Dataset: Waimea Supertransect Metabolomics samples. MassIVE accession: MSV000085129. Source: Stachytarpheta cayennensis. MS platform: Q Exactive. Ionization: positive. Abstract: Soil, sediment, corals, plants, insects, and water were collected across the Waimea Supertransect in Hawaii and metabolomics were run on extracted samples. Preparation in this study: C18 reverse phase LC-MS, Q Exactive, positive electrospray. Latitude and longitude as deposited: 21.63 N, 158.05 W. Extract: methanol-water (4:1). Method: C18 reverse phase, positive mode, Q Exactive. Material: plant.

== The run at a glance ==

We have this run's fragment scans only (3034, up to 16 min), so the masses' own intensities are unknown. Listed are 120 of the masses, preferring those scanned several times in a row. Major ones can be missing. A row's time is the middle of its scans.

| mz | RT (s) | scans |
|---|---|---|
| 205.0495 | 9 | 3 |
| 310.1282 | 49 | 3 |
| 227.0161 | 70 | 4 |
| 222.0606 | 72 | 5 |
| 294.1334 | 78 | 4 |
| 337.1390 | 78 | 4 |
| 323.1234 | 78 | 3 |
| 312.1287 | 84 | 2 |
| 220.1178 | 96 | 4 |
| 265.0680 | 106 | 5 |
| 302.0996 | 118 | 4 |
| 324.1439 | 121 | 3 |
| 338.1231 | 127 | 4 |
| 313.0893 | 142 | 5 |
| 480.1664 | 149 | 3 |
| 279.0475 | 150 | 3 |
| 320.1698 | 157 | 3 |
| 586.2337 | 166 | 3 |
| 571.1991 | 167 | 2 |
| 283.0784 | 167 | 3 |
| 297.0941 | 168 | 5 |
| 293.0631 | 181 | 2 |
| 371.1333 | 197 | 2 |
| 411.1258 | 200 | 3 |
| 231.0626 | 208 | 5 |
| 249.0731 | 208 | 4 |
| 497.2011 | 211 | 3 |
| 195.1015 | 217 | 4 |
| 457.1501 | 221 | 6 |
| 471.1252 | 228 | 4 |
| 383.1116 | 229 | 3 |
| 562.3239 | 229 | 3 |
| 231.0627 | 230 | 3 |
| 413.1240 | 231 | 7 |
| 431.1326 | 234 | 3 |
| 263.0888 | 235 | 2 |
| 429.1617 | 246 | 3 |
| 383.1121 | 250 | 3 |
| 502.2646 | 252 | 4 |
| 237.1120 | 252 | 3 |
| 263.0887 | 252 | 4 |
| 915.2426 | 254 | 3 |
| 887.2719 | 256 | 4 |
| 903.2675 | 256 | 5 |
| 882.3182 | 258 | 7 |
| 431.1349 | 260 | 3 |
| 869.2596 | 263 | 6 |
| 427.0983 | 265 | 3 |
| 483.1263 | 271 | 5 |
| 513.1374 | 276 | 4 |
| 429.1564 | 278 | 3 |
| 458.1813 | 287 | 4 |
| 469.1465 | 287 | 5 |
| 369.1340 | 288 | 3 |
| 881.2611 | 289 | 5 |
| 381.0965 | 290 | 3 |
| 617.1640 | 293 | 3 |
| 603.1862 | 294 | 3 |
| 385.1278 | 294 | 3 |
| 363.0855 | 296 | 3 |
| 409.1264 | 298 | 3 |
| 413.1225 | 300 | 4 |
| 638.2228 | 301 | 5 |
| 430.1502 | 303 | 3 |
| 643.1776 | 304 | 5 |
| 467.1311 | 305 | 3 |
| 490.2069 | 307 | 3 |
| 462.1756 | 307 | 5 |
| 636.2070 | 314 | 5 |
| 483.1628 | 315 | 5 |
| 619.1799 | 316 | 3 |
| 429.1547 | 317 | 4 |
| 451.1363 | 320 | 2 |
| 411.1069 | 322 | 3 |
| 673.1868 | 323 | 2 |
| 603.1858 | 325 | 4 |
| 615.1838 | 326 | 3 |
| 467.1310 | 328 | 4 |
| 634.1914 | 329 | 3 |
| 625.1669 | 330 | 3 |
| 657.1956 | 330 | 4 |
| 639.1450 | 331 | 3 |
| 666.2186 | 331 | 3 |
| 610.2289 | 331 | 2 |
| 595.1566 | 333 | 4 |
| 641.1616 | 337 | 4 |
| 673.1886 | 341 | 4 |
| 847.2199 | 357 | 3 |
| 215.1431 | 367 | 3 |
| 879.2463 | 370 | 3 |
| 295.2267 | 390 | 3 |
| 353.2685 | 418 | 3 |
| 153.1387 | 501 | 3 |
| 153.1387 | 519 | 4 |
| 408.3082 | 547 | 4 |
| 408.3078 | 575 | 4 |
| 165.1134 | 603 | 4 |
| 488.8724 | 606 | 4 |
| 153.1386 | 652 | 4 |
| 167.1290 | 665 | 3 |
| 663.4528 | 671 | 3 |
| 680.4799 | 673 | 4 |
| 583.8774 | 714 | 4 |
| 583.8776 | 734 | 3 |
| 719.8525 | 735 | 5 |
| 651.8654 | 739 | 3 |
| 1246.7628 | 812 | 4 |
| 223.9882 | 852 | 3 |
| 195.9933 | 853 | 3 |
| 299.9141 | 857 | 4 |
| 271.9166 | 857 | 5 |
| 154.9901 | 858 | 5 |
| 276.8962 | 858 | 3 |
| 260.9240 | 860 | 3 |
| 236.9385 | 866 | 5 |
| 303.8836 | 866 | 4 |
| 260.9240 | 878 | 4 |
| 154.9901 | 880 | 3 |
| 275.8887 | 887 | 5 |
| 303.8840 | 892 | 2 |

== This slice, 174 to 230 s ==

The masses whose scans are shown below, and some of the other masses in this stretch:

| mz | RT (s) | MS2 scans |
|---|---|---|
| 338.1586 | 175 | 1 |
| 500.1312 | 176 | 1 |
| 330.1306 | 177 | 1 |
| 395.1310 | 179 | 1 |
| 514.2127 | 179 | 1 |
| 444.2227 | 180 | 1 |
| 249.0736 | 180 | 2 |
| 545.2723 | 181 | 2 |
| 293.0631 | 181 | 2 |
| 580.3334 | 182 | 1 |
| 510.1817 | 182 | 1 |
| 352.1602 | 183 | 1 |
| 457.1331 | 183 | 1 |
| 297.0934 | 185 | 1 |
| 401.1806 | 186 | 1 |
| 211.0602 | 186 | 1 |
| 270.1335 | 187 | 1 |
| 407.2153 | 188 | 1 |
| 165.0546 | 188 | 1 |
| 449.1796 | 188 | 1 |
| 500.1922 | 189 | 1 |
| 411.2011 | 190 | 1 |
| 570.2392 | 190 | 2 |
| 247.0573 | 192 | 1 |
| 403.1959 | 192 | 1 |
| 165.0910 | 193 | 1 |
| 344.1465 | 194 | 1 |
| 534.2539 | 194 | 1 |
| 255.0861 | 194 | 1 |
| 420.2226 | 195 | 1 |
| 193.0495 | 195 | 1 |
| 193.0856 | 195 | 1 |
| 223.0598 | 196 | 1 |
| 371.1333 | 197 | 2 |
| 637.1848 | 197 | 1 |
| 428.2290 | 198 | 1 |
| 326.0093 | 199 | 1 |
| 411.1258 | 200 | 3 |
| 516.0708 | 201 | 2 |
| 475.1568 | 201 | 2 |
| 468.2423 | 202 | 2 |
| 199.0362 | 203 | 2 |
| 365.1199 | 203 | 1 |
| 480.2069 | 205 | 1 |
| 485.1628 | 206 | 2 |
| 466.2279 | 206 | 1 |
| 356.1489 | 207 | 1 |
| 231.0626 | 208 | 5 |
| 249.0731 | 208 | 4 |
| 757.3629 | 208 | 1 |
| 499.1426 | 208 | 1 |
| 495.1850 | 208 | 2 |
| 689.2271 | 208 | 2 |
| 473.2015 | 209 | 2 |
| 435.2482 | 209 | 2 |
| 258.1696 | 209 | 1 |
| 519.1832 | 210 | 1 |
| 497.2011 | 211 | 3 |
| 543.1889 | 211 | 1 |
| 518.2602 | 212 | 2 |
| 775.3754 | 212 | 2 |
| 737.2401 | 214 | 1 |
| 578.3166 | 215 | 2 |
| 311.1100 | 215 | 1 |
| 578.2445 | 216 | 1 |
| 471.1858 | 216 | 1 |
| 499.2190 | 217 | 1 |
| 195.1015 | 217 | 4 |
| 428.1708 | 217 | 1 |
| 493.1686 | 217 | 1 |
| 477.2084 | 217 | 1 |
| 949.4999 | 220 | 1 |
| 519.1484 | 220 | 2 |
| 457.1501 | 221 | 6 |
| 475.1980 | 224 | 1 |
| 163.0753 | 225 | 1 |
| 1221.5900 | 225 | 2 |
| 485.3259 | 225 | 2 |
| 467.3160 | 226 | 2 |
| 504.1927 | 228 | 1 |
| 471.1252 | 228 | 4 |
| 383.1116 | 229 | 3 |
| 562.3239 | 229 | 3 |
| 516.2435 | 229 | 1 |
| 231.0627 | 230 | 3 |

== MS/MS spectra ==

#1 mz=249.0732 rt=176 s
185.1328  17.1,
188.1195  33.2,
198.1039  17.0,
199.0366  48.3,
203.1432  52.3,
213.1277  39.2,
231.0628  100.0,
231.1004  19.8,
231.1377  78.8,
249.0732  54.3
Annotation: Tentatively Genipin, COC(=O)C1=COC(O)C2C(CO)=CCC12 (C11H14O5, [M+Na]+). Some main peaks are unassigned, so the spectrum may be mixed.

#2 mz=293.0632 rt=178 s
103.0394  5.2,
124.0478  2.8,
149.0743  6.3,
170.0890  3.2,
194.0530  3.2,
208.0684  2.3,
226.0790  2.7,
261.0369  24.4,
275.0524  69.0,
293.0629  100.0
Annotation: Ion formula C12H14NaO7+; adduct and structure open. Another ion of the same compound would help confirm this.
Peak formulas, by exact mass:
- m/z 103.0394 C4H7O3+
- m/z 261.0369 C11H10NaO6+ loss of CH4O
- m/z 275.0524 C12H12NaO6+ loss of H2O
- m/z 293.0629 C12H14NaO7+ (precursor)

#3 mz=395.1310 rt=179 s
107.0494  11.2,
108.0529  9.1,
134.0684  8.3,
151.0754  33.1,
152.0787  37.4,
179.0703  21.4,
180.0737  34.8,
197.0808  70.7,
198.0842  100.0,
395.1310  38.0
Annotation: Ion formula C17H24NaO9+; adduct and structure open. A better scan would help confirm this.

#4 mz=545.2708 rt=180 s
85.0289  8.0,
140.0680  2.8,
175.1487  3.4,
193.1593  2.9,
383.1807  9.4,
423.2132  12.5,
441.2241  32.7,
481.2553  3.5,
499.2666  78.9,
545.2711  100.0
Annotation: Ion formula probably C28H42NaO9+.
Peak formulas, by exact mass:
- m/z 85.0289 C4H5O2+
- m/z 175.1487 C13H19+
- m/z 499.2666 C27H40NaO7+ loss of CH2O2
- m/z 545.2711 C28H42NaO9+ (precursor)

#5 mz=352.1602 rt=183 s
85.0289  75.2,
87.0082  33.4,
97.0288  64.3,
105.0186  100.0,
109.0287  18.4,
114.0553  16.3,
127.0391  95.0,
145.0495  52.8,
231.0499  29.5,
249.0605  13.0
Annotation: Ion C14H26NO9+, likely [M+NH4]+ of C14H22O9; structure open.
Candidates for C14H22O9 [M+NH4]+, with the chance of each:
- 10% CC(C)=CCOC1OC(COC(=O)CC(=O)O)C(O)C(O)C1O (in silico)
- 4% C=CC(C)(C)OC1OC(COC(=O)CC(=O)O)C(O)C(O)C1O (in silico)
- 86% other
Peak formulas, by exact mass:
- m/z 85.0289 C4H5O2+
- m/z 87.0082 C3H3O3+
- m/z 97.0288 C5H5O2+
- m/z 105.0186 C3H5O4+
- m/z 109.0287 C6H5O2+
- m/z 127.0391 C6H7O3+
- m/z 145.0495 C6H9O4+
- m/z 249.0605 C9H13O8+

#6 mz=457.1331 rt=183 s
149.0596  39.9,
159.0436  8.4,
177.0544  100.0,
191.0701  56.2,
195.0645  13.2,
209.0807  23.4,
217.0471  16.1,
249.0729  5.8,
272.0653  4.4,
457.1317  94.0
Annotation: Ion C18H26NaO12+, likely [M+Na]+ of C18H26O12; structure open.
Peak formulas, by exact mass:
- m/z 149.0596 C9H9O2+
- m/z 159.0436 C10H7O2+
- m/z 177.0544 C10H9O3+
- m/z 191.0701 C11H11O3+
- m/z 209.0807 C11H13O4+
- m/z 217.0471 C10H10NaO4+
- m/z 249.0729 C11H14NaO5+
- m/z 457.1317 C18H26NaO12+ (precursor)

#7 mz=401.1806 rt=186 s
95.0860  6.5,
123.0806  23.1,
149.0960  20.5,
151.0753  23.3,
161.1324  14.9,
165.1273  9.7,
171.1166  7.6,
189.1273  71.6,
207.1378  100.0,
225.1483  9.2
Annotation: Ion C19H29O9+, likely [M+H]+ of C19H28O9; structure open.
Peak formulas, by exact mass:
- m/z 95.0860 C7H11+
- m/z 123.0806 C8H11O+
- m/z 149.0960 C10H13O+
- m/z 151.0753 C9H11O2+
- m/z 161.1324 C12H17+
- m/z 165.1273 C11H17O+
- m/z 171.1166 C13H15+
- m/z 189.1273 C13H17O+
- m/z 207.1378 C13H19O2+
- m/z 225.1483 C13H21O3+

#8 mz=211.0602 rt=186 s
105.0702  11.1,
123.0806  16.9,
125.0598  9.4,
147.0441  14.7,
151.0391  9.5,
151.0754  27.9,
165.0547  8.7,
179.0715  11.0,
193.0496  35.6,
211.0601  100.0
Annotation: Ion formula C10H11O5+; adduct and structure open.
Peak formulas, by exact mass:
- m/z 105.0702 C8H9+
- m/z 123.0806 C8H11O+ loss of C2O4
- m/z 125.0598 C7H9O2+ loss of C3H2O3
- m/z 147.0441 C9H7O2+ loss of CH2O2 + H2O
- m/z 151.0391 C8H7O3+ loss of C2H4O2
- m/z 165.0547 C9H9O3+ loss of CH2O2
- m/z 193.0496 C10H9O4+ loss of H2O
- m/z 211.0601 C10H11O5+ (precursor)

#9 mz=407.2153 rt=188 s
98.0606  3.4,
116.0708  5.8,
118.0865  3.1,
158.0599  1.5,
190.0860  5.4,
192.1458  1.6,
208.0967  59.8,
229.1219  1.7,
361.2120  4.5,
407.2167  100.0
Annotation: Small ions: 118.0865 C5H12NO2+, 116.0708 C5H10NO2+, 98.0606 C5H8NO+.

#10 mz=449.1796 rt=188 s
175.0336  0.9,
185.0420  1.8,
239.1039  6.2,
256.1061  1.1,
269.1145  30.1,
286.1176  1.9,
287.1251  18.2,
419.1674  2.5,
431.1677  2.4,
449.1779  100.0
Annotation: Ion C21H30NaO9+, likely [M+Na]+ of C21H30O9; structure open.
Peak formulas, by exact mass:
- m/z 185.0420 C6H10NaO5+
- m/z 239.1039 C14H16NaO2+
- m/z 269.1145 C15H18NaO3+
- m/z 287.1251 C15H20NaO4+
- m/z 419.1674 C20H28NaO8+ loss of CH2O
- m/z 431.1677 C21H28NaO8+ loss of H2O
- m/z 449.1779 C21H30NaO9+ (precursor)

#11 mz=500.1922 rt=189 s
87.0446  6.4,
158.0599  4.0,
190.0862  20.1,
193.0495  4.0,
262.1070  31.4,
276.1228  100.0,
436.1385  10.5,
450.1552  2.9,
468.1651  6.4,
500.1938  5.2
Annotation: Formula only (level 4): ion C26H30NO9+; adduct uncertain.
Peak formulas, by exact mass:
- m/z 87.0446 C4H7O2+
- m/z 158.0599 C10H8NO+
- m/z 190.0862 C11H12NO2+
- m/z 262.1070 C14H16NO4+
- m/z 276.1228 C15H18NO4+
- m/z 436.1385 C24H22NO7+
- m/z 468.1651 C25H26NO8+ loss of CH4O
- m/z 500.1938 C26H30NO9+ (precursor)

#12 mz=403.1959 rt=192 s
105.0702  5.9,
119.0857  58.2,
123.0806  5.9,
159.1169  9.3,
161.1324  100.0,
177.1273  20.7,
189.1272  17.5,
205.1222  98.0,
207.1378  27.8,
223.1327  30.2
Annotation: Ion formula C19H31O9+; adduct and structure open.
Peak formulas, by exact mass:
- m/z 105.0702 C8H9+
- m/z 119.0857 C9H11+
- m/z 123.0806 C8H11O+
- m/z 159.1169 C12H15+
- m/z 161.1324 C12H17+
- m/z 177.1273 C12H17O+
- m/z 189.1272 C13H17O+
- m/z 205.1222 C13H17O2+
- m/z 207.1378 C13H19O2+
- m/z 223.1327 C13H19O3+

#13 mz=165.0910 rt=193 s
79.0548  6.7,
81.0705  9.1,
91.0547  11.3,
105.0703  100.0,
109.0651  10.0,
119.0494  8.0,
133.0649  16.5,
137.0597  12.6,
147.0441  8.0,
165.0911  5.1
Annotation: Ion formula C10H13O2+; adduct and structure open.
Peak formulas, by exact mass:
- m/z 79.0548 C6H7+ loss of C4H6O2
- m/z 81.0705 C6H9+ loss of C4H4O2
- m/z 91.0547 C7H7+ loss of C3H6O2
- m/z 105.0703 C8H9+ loss of C2H4O2
- m/z 109.0651 C7H9O+ loss of C3H4O
- m/z 119.0494 C8H7O+ loss of C2H6O
- m/z 133.0649 C9H9O+ loss of CH4O
- m/z 137.0597 C8H9O2+ loss of C2H4
- m/z 165.0911 C10H13O2+ (precursor)

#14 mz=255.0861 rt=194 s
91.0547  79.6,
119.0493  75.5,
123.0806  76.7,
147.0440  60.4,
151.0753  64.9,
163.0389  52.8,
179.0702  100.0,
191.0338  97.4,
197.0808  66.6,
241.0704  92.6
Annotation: Ion C12H15O6+, likely [M+H]+ of C12H14O6; structure open.
Peak formulas, by exact mass:
- m/z 91.0547 C7H7+
- m/z 119.0493 C8H7O+
- m/z 123.0806 C8H11O+
- m/z 147.0440 C9H7O2+
- m/z 151.0753 C9H11O2+
- m/z 163.0389 C9H7O3+ loss of C3H8O3
- m/z 179.0702 C10H11O3+ loss of C2H4O3
- m/z 191.0338 C10H7O4+
- m/z 197.0808 C10H13O4+ loss of C2H2O2
- m/z 241.0704 C11H13O6+ loss of CH2

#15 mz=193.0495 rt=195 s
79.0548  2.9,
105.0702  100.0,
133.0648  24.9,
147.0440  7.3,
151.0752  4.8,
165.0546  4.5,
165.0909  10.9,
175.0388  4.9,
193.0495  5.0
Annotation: Ion formula C10H9O4+; adduct and structure open. A better scan would help confirm this.
Peak formulas, by exact mass:
- m/z 105.0702 C8H9+ loss of C2O4
- m/z 147.0440 C9H7O2+ loss of CH2O2
- m/z 165.0546 C9H9O3+ loss of CO
- m/z 175.0388 C10H7O3+ loss of H2O
- m/z 193.0495 C10H9O4+ (precursor)

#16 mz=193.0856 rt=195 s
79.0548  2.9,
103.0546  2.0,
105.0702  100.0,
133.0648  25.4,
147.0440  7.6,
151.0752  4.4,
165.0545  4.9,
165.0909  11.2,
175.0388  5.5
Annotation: Ion formula C11H13O3+; adduct and structure open.
Peak formulas, by exact mass:
- m/z 105.0702 C8H9+ loss of C3H4O3
- m/z 133.0648 C9H9O+ loss of C2H4O2
- m/z 147.0440 C9H7O2+ loss of C2H6O
- m/z 151.0752 C9H11O2+ loss of C2H2O
- m/z 165.0545 C9H9O3+ loss of C2H4
- m/z 165.0909 C10H13O2+ loss of CO

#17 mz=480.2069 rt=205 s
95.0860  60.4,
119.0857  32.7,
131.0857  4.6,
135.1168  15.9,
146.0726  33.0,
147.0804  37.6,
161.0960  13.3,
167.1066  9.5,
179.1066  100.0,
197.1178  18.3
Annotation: Ion formula probably C20H34NO12+.
Peak formulas, by exact mass:
- m/z 95.0860 C7H11+
- m/z 119.0857 C9H11+
- m/z 131.0857 C10H11+
- m/z 135.1168 C10H15+
- m/z 146.0726 C10H10O+•
- m/z 147.0804 C10H11O+
- m/z 161.0960 C11H13O+
- m/z 167.1066 C10H15O2+
- m/z 179.1066 C11H15O2+
- m/z 197.1178 C11H17O3+

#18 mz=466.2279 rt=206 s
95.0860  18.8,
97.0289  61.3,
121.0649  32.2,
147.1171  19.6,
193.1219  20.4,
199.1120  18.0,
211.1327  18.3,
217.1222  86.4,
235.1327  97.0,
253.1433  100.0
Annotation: Ion C20H36NO11+, likely [M+NH4]+ of C20H32O11; structure open.
Peak formulas, by exact mass:
- m/z 95.0860 C7H11+
- m/z 97.0289 C5H5O2+
- m/z 121.0649 C8H9O+
- m/z 147.1171 C11H15+
- m/z 193.1219 C12H17O2+
- m/z 199.1120 C14H15O+
- m/z 211.1327 C12H19O3+
- m/z 217.1222 C14H17O2+
- m/z 235.1327 C14H19O3+
- m/z 253.1433 C14H21O4+

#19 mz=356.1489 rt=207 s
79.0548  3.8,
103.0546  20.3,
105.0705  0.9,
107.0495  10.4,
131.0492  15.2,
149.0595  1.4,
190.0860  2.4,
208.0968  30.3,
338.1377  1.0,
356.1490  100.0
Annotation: Ion C20H22NO5+, likely [M+H]+ of C20H21NO5; structure open.
Peak formulas, by exact mass:
- m/z 79.0548 C6H7+
- m/z 103.0546 C8H7+
- m/z 107.0495 C7H7O+
- m/z 131.0492 C9H7O+
- m/z 149.0595 C9H9O2+
- m/z 190.0860 C11H12NO2+
- m/z 208.0968 C11H14NO3+
- m/z 356.1490 C20H22NO5+ (precursor)

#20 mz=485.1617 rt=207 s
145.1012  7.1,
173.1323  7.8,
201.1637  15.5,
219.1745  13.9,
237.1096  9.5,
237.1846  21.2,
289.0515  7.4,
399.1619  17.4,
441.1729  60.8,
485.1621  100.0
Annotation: Ion C20H30NaO12+, likely [M+Na]+ of C20H30O12; structure open.
Peak formulas, by exact mass:
- m/z 145.1012 C11H13+
- m/z 173.1323 C13H17+
- m/z 201.1637 C15H21+
- m/z 219.1745 C15H23O+
- m/z 237.1096 C11H18NaO4+
- m/z 237.1846 C15H25O2+
- m/z 441.1729 C19H30NaO10+ loss of CO2
- m/z 485.1621 C20H30NaO12+ (precursor)

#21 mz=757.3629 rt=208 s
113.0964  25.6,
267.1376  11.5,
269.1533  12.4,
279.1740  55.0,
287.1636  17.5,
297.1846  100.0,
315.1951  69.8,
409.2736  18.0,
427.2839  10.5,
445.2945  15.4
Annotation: Candidate ion formulas, none certain: C37H57O16+ 0.74. The first would be C37H56O16 as [M+H]+. If C37H57O16+: assigned ions: 445.2945 C27H41O5+, 427.2839 C27H39O4+, 409.2736 C27H37O3+, 315.1951 C20H27O3+, 297.1846 C20H25O2+, 279.1740 C20H23O+, 269.1533 C18H21O2+, 267.1376 C18H19O2+, 113.0964 C7H13O+.

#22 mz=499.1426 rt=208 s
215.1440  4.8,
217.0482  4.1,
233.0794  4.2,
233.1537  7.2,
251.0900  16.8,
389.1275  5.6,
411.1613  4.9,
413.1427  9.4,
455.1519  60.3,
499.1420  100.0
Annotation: Ion C20H28NaO13+, likely [M+Na]+ of C20H28O13; structure open.
Peak formulas, by exact mass:
- m/z 215.1440 C15H19O+
- m/z 217.0482 C10H10NaO4+
- m/z 233.0794 C11H14NaO4+
- m/z 233.1537 C15H21O2+
- m/z 251.0900 C11H16NaO5+
- m/z 413.1427 C17H26NaO10+ loss of C3H2O3
- m/z 455.1519 C19H28NaO11+ loss of CO2
- m/z 499.1420 C20H28NaO13+ (precursor)

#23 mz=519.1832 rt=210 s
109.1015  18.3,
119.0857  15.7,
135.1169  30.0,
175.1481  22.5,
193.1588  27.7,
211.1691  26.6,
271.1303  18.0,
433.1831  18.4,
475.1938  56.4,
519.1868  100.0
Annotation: Ion C24H32NaO11+, likely [M+Na]+ of C24H32O11; structure open.
Peak formulas, by exact mass:
- m/z 109.1015 C8H13+
- m/z 119.0857 C9H11+
- m/z 135.1169 C10H15+
- m/z 175.1481 C13H19+
- m/z 193.1588 C13H21O+
- m/z 211.1691 C13H23O2+
- m/z 271.1303 C15H20NaO3+
- m/z 433.1831 C21H30NaO8+ loss of C3H2O3
- m/z 475.1938 C23H32NaO9+ loss of CO2
- m/z 519.1868 C24H32NaO11+ (precursor)

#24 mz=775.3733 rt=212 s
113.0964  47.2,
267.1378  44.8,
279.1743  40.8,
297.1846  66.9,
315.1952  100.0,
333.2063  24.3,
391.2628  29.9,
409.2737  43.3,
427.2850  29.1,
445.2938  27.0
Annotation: Small ions: 113.0964 C7H13O+.

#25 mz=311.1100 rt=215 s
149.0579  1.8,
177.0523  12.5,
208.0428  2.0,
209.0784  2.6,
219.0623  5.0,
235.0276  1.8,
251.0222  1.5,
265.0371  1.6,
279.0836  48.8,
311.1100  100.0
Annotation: Ion C13H20NaO7+, likely [M+Na]+ of C13H20O7; structure open.
Peak formulas, by exact mass:
- m/z 177.0523 C8H10NaO3+
- m/z 209.0784 C9H14NaO4+
- m/z 219.0623 C10H12NaO4+ loss of C3H8O3
- m/z 279.0836 C12H16NaO6+ loss of CH4O
- m/z 311.1100 C13H20NaO7+ (precursor)

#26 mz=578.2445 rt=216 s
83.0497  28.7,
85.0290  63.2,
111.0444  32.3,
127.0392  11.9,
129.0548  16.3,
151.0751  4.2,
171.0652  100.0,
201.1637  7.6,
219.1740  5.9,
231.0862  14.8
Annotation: Ion C25H40NO14+, likely [M+NH4]+ of C25H36O14; structure open.
Peak formulas, by exact mass:
- m/z 83.0497 C5H7O+
- m/z 85.0290 C4H5O2+
- m/z 111.0444 C6H7O2+
- m/z 127.0392 C6H7O3+
- m/z 129.0548 C6H9O3+
- m/z 151.0751 C9H11O2+
- m/z 171.0652 C8H11O4+
- m/z 201.1637 C15H21+
- m/z 219.1740 C15H23O+
- m/z 231.0862 C10H15O6+

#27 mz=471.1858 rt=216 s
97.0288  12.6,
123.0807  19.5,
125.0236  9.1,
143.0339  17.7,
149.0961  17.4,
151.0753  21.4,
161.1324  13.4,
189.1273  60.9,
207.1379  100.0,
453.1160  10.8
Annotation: Ion formula C22H31O11+; adduct and structure open.
Peak formulas, by exact mass:
- m/z 97.0288 C5H5O2+
- m/z 123.0807 C8H11O+
- m/z 125.0236 C6H5O3+
- m/z 143.0339 C6H7O4+
- m/z 149.0961 C10H13O+
- m/z 151.0753 C9H11O2+
- m/z 161.1324 C12H17+
- m/z 189.1273 C13H17O+
- m/z 207.1379 C13H19O2+

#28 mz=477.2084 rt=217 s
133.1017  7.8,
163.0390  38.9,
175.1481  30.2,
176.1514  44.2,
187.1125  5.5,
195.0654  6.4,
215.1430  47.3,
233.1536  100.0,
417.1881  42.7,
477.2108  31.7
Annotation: Neutral losses: C2H4O2 to 417.1881. Small ions: 133.1017 C10H13+.

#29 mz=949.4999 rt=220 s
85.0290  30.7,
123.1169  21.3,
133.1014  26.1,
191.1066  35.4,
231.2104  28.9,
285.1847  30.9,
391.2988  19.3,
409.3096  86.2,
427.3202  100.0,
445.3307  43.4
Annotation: Ion formula probably C46H77O20+. Class: Steroids and steroid derivatives.
Peak formulas, by exact mass:
- m/z 85.0290 C4H5O2+
- m/z 123.1169 C9H15+
- m/z 133.1014 C10H13+
- m/z 191.1066 C12H15O2+
- m/z 231.2104 C17H27+
- m/z 285.1847 C19H25O2+
- m/z 409.3096 C28H41O2+
- m/z 427.3202 C28H43O3+
- m/z 445.3307 C28H45O4+

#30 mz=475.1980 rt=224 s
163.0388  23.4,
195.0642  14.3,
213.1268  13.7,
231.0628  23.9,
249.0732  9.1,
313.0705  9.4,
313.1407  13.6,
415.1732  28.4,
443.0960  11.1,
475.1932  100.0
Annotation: No confident match or formula.

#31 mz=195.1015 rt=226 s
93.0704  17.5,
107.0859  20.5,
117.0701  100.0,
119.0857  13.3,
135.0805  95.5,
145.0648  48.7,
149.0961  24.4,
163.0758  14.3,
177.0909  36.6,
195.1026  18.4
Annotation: Ion formula C11H15O3+; adduct and structure open.
Peak formulas, by exact mass:
- m/z 93.0704 C7H9+
- m/z 107.0859 C8H11+ loss of C3H4O3
- m/z 117.0701 C9H9+ loss of C2H6O3
- m/z 119.0857 C9H11+ loss of C2H4O3
- m/z 135.0805 C9H11O+ loss of C2H4O2
- m/z 145.0648 C10H9O+
- m/z 149.0961 C10H13O+ loss of CH2O2
- m/z 163.0758 C10H11O2+ loss of CH4O
- m/z 177.0909 C11H13O2+ loss of H2O
- m/z 195.1026 C11H15O3+ (precursor)

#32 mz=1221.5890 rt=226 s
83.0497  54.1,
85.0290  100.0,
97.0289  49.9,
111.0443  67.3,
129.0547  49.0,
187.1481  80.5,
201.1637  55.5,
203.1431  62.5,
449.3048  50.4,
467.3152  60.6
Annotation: Ion formula C58H93O27+; adduct and structure open.
Peak formulas, by exact mass:
- m/z 83.0497 C5H7O+
- m/z 85.0290 C4H5O2+
- m/z 97.0289 C5H5O2+
- m/z 111.0443 C6H7O2+
- m/z 129.0547 C6H9O3+
- m/z 187.1481 C14H19+
- m/z 201.1637 C15H21+
- m/z 203.1431 C14H19O+
- m/z 449.3048 C30H41O3+
- m/z 467.3152 C30H43O4+

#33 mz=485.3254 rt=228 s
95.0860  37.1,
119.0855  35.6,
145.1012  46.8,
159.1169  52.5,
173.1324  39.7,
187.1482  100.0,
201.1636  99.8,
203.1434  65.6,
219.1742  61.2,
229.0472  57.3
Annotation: Ion formula C30H45O5+; adduct and structure open.
Peak formulas, by exact mass:
- m/z 95.0860 C7H11+
- m/z 119.0855 C9H11+
- m/z 145.1012 C11H13+
- m/z 159.1169 C12H15+
- m/z 173.1324 C13H17+
- m/z 187.1482 C14H19+
- m/z 201.1636 C15H21+
- m/z 203.1434 C14H19O+
- m/z 219.1742 C15H23O+

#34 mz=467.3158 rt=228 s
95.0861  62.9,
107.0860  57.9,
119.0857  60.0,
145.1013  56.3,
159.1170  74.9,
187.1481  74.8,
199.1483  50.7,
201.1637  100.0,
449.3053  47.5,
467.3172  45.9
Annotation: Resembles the [M+H-H2O]+ spectrum of Asiatic Acid (CC1CCC2(C(=O)O)CCC3(C)C(=CCC4C5(C)CC(O)C(O)C(C)(CO)C5CCC43C)C2C1C, m/z 471.3469); the precursor differs by -H4. Ion formula C30H43O4+. The scaffold is a hypothesis.
Peak formulas, by exact mass:
- m/z 95.0861 C7H11+
- m/z 107.0860 C8H11+
- m/z 119.0857 C9H11+
- m/z 145.1013 C11H13+
- m/z 159.1170 C12H15+
- m/z 187.1481 C14H19+
- m/z 199.1483 C15H19+
- m/z 201.1637 C15H21+
- m/z 449.3053 C30H41O3+ loss of H2O
- m/z 467.3172 C30H43O4+ (precursor)

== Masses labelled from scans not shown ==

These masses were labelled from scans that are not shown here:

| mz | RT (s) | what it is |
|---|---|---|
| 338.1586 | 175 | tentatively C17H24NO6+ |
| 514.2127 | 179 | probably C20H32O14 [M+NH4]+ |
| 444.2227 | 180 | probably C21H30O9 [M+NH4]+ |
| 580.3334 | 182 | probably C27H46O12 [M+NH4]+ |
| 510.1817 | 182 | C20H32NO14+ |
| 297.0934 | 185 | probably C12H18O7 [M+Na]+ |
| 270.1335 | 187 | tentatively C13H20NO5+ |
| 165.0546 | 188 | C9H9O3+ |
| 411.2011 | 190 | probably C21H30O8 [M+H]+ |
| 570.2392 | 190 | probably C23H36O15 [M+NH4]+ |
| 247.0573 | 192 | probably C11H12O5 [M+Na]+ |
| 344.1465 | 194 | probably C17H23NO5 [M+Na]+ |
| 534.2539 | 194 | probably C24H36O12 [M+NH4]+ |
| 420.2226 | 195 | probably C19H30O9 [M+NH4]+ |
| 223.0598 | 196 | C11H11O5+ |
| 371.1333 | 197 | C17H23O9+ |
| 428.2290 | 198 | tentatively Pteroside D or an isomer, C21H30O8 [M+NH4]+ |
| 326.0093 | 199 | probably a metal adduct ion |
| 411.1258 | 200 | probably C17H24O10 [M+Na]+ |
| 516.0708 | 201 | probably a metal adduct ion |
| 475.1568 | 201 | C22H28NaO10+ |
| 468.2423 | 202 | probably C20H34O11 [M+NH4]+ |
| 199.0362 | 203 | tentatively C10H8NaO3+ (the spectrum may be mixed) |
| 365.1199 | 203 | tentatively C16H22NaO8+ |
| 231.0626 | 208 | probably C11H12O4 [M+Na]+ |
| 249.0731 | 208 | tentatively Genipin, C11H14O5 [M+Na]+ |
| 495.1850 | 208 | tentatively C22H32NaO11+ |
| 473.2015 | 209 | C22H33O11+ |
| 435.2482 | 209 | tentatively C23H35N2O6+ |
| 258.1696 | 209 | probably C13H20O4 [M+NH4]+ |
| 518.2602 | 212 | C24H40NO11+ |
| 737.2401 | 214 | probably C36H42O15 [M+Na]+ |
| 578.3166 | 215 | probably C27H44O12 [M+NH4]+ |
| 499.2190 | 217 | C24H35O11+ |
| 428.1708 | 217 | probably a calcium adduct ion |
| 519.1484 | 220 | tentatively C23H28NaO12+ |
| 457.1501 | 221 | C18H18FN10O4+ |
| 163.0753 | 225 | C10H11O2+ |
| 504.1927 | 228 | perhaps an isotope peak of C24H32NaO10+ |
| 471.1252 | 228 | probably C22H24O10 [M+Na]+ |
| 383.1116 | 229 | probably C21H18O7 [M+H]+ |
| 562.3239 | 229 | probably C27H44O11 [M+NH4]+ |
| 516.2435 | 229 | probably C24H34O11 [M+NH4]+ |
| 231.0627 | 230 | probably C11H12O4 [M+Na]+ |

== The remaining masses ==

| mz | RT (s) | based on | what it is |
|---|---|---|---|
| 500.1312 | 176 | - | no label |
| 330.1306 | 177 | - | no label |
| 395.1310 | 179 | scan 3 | probably C17H24NaO9+ |
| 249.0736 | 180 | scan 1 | tentatively Genipin, C11H14O5 [M+Na]+ (the spectrum may be mixed) |
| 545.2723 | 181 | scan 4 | tentatively C28H42NaO9+ |
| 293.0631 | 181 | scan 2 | probably C12H14NaO7+ |
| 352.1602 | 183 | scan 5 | probably C14H22O9 [M+NH4]+ |
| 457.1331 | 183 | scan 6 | probably C18H26O12 [M+Na]+ |
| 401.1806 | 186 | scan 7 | probably C19H28O9 [M+H]+ |
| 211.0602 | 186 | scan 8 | C10H11O5+ |
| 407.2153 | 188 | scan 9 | no label |
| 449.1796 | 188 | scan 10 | probably C21H30O9 [M+Na]+ |
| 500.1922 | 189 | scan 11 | C26H30NO9+ |
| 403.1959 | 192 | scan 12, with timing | probably [M+H]+ of the molecule that gives 420.2226 (C19H30O9) |
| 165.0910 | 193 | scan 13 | C10H13O2+ |
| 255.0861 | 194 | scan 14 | probably C12H14O6 [M+H]+ |
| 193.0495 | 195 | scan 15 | probably C10H9O4+ |
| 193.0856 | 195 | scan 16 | C11H13O3+ |
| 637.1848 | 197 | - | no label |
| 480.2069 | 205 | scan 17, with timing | probably [M+NH4]+ of the molecule that gives 485.1628 (C20H30O12) |
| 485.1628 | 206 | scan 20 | probably C20H30O12 [M+Na]+ |
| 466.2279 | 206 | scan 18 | probably C20H32O11 [M+NH4]+ |
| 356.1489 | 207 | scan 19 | probably C20H21NO5 [M+H]+ |
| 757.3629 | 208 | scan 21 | no label |
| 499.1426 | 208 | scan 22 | probably C20H28O13 [M+Na]+ |
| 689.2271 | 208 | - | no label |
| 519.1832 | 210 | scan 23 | probably C24H32O11 [M+Na]+ |
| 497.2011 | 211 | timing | probably [M+H]+ of the molecule that gives 519.1832 (C24H32O11) |
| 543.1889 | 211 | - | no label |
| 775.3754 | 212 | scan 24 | no label |
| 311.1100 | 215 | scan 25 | probably C13H20O7 [M+Na]+ |
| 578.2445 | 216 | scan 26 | probably C25H36O14 [M+NH4]+ |
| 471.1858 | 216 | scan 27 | C22H31O11+ |
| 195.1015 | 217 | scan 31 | C11H15O3+ |
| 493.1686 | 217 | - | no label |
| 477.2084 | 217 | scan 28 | no label |
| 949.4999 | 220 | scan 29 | tentatively C46H77O20+ |
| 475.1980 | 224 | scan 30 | no label |
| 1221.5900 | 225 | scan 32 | C58H93O27+ |
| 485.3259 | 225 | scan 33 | C30H45O5+ |
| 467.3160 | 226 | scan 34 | C30H43O4+ |

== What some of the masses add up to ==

- At 195 s, 2 masses probably come from one molecule, C19H30O9: 420.2226 [M+NH4]+ and 403.1959 [M+H]+.
- At 206 s, 2 masses probably come from one molecule, C20H30O12: 485.1628 [M+Na]+ and 480.2069 [M+NH4]+.
- At 210 s, 2 masses probably come from one molecule, C24H32O11: 519.1832 [M+Na]+ and 497.2011 [M+H]+.